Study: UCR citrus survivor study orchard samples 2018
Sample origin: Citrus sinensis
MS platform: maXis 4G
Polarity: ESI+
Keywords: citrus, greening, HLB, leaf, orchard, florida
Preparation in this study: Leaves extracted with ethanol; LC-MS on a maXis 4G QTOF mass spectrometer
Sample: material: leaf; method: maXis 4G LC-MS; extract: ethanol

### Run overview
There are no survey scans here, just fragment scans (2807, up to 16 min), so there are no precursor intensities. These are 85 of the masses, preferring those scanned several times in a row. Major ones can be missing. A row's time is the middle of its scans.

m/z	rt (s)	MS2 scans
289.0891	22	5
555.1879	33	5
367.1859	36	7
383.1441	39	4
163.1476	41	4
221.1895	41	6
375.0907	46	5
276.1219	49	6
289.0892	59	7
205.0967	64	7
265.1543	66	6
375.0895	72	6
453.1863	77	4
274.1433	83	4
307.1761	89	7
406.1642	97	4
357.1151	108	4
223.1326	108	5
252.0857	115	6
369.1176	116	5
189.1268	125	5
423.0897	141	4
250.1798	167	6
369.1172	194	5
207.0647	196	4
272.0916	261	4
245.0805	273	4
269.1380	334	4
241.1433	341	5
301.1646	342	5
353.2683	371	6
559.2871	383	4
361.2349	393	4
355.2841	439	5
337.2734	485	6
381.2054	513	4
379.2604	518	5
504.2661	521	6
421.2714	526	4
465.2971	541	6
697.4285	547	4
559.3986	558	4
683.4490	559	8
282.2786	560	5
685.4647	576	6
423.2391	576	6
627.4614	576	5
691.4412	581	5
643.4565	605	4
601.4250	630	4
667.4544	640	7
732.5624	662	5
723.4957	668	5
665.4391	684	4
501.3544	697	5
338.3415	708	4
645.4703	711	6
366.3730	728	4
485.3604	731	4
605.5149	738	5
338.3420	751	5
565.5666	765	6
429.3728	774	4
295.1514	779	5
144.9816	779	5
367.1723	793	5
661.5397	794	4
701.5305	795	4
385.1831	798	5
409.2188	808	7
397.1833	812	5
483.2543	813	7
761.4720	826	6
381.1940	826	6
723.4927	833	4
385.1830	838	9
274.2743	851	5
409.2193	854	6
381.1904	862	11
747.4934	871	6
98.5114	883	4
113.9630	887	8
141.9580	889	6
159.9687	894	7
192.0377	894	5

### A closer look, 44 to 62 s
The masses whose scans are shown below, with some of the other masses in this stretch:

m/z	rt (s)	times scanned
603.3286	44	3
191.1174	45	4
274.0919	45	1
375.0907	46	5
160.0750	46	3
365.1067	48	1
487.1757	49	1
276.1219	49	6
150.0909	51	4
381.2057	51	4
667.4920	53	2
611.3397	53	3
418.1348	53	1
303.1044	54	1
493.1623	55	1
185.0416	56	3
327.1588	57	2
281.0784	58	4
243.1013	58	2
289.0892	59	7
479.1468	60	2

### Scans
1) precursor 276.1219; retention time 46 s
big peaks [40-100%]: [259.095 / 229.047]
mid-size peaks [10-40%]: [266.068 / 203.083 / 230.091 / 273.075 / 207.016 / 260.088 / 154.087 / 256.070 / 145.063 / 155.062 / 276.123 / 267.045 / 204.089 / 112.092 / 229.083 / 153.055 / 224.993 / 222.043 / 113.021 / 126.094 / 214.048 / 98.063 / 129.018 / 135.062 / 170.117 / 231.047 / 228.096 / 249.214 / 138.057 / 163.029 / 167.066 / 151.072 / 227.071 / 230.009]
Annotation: Ion formula C15H18NO4+; adduct and structure open. A better scan would help confirm this. Some main peaks are unassigned, so the spectrum may be mixed.

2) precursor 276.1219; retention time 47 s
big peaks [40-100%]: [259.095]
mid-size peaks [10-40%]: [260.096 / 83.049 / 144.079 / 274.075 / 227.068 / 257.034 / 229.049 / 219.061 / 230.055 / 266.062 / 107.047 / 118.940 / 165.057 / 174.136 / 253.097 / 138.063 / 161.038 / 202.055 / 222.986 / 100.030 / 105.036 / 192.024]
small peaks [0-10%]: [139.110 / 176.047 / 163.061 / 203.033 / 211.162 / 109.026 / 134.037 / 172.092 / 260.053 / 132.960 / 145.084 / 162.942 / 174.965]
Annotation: Ion formula probably C15H18NO4+.

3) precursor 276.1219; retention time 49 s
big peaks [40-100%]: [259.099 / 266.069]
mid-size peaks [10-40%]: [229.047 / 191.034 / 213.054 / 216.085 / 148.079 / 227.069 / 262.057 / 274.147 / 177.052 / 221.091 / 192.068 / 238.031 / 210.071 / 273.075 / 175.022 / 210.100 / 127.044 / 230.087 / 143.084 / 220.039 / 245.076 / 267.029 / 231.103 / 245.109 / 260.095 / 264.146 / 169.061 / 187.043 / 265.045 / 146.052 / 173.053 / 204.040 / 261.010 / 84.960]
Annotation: Ion formula C15H18NO4+; adduct and structure open. A better scan would help confirm this. Some main peaks are unassigned, so the spectrum may be mixed.

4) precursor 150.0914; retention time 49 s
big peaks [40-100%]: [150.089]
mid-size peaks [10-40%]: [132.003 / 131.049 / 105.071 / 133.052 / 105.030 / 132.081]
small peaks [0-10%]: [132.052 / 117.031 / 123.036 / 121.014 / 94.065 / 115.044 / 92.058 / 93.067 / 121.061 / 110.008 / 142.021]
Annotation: Neutral losses: H2O to 132.081, CH3NO to 105.071. Small ions: 132.081 C9H10N+, 94.065 C6H8N+.

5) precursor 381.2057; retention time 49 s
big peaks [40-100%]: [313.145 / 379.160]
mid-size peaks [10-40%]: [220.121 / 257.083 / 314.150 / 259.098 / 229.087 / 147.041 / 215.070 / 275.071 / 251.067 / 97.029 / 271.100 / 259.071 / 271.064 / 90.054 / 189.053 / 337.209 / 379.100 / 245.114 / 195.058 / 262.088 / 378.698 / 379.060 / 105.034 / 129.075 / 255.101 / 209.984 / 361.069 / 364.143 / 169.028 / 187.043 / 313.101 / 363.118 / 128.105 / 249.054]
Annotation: Ion formula probably C24H29O4+. A better scan would help confirm this. Some main peaks are unassigned, so the spectrum may be mixed.

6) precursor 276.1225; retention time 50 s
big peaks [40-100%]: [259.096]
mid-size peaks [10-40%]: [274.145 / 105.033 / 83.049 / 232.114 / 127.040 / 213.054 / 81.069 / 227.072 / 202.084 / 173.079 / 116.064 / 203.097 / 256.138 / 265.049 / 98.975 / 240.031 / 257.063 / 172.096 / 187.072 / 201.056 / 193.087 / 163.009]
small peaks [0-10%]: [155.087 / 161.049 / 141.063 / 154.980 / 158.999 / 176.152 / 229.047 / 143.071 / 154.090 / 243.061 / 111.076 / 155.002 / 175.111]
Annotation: Ion formula C15H18NO4+; adduct and structure open.

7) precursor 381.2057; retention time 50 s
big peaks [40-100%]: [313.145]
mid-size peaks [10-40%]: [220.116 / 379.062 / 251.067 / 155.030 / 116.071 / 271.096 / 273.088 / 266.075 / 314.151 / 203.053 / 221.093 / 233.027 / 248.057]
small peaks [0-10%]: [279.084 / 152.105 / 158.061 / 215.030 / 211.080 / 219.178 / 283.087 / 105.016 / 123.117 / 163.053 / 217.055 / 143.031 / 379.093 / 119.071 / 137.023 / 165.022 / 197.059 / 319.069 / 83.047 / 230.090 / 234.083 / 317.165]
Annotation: Ion formula probably C24H29O4+. A better scan would help confirm this.

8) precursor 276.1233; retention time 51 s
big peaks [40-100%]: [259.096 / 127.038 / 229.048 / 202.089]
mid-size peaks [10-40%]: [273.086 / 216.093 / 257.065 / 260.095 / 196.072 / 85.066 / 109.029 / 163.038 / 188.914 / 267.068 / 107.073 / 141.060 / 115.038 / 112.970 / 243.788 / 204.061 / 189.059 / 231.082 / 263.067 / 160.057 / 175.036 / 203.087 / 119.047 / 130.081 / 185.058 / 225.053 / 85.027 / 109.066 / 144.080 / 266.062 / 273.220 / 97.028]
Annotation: Ion formula C15H18NO4+; adduct and structure open. A better scan would help confirm this. Some main peaks are unassigned, so the spectrum may be mixed.

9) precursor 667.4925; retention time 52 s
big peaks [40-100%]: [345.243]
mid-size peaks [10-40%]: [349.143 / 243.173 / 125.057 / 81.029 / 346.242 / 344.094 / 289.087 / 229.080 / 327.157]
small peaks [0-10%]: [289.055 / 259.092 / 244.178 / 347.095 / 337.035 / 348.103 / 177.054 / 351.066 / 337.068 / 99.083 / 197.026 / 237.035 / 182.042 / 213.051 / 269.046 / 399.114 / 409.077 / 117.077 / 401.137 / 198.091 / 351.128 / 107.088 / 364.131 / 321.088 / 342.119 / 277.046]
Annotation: Ion formula probably C40H68NaO6+. A better scan would help confirm this.
Annotated peaks:
345.243 = C22H33O3+
327.157 = C20H23O4+
259.092 = C13H16NaO4+
243.173 = C17H23O+
237.035 = C9H10NaO6+
213.051 = C11H10NaO3+
177.054 = C10H9O3+
125.057 = C5H10NaO2+

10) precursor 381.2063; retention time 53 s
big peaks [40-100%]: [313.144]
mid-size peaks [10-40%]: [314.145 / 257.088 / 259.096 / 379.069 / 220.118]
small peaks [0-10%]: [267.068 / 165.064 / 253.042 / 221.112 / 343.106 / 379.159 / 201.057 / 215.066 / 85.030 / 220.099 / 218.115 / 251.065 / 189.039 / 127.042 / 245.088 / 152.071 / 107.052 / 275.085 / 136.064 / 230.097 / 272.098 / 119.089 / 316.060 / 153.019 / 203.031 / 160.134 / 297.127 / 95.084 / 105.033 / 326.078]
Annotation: Ion formula probably C24H29O4+. A better scan would help confirm this.

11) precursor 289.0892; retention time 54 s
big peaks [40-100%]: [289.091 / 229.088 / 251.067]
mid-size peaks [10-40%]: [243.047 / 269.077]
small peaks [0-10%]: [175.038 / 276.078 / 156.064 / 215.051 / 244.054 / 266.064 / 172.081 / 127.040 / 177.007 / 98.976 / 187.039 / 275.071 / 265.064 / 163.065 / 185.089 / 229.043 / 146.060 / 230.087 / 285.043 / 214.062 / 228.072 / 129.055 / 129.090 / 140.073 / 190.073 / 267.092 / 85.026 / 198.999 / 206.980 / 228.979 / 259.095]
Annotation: Neutral losses: C2H6O to 243.047. Small ions: 129.090 C7H13O2+.

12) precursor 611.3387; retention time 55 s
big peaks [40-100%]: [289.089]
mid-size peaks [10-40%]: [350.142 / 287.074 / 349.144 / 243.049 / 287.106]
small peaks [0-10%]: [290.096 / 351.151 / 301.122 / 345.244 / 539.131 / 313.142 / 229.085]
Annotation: Not annotated.

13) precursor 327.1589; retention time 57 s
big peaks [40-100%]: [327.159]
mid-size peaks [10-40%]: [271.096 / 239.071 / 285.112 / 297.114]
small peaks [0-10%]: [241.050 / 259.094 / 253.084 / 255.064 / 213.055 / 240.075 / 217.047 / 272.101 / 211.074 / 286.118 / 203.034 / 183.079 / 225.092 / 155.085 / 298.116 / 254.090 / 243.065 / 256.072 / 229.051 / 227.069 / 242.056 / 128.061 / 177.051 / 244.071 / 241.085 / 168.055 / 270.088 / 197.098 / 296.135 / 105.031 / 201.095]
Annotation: Ion C20H23O4+, likely [M+H]+ of C20H22O4; structure open.

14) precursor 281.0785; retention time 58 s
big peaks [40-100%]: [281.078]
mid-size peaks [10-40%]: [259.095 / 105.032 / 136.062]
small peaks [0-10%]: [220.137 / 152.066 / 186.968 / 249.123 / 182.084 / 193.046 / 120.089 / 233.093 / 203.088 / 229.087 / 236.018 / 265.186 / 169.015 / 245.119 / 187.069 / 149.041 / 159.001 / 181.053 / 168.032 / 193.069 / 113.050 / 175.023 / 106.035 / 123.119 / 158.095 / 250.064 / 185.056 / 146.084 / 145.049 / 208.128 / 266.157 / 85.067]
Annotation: Ion formula probably C15H14NaO4+. A better scan would help confirm this.

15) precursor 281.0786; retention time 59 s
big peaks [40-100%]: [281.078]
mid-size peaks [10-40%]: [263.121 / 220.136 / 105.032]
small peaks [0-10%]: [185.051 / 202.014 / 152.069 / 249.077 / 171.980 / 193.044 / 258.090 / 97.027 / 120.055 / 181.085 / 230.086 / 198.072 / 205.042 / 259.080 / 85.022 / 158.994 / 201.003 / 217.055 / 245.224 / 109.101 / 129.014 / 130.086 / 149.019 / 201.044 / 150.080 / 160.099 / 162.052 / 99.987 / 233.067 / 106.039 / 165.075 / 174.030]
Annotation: Ion formula probably C15H14NaO4+. A better scan would help confirm this.

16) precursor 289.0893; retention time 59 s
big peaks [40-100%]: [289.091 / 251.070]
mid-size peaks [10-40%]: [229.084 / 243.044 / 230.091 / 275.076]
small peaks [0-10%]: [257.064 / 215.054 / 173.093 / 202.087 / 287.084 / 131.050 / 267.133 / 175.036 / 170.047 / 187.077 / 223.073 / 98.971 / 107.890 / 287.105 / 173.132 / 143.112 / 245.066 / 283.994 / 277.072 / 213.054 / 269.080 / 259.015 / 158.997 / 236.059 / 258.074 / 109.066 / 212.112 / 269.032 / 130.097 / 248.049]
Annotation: Small ions: 130.097 C5H12N3O+.

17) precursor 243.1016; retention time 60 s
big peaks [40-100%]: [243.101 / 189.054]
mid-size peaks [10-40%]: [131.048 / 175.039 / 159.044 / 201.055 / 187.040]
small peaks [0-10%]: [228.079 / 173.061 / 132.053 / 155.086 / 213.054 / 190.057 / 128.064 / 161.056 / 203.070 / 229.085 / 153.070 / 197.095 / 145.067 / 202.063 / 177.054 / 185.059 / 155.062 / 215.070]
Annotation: Ion C15H15O3+, likely [M+H]+ of C15H14O3; structure open. A better scan would help confirm this.
Annotated peaks:
243.101 = precursor
229.085 = C14H13O3+ (CH2 lost)
215.070 = C13H11O3+ (C2H4 lost)
213.054 = C13H9O3+ (C2H6 lost)
203.070 = C12H11O3+ (C3H4 lost)
197.095 = C14H13O+ (CH2O2 lost)
189.054 = C11H9O3+ (C4H6 lost)
185.059 = C12H9O2+ (C3H6O lost)
177.054 = C10H9O3+ (C5H6 lost)
175.039 = C10H7O3+ (C5H8 lost)
159.044 = C10H7O2+ (C5H8O lost)
155.086 = C12H11+ (C3H4O3 lost)
153.070 = C12H9+ (C3H6O3 lost)
131.048 = C9H7O+ (C6H8O2 lost)

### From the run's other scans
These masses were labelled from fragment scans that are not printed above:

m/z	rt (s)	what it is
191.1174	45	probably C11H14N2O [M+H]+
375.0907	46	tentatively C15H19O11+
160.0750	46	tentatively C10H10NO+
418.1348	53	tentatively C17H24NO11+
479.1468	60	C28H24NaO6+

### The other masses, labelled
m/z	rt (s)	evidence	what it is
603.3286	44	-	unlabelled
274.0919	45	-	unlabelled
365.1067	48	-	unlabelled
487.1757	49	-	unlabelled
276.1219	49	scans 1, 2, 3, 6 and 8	probably C15H18NO4+ (the spectrum may be mixed)
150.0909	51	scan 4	unlabelled
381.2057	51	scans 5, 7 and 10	tentatively C24H29O4+ (the spectrum may be mixed)
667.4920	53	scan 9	tentatively C40H68NaO6+
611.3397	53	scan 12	unlabelled
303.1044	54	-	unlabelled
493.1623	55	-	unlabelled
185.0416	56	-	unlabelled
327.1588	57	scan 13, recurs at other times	probably C20H22O4 [M+H]+ (perhaps background, or a peak's tail)
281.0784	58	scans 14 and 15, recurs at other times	tentatively C15H14NaO4+ (perhaps background, or a peak's tail)
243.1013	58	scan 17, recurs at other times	probably C15H14O3 [M+H]+ (perhaps background, or a peak's tail)
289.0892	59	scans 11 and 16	unlabelled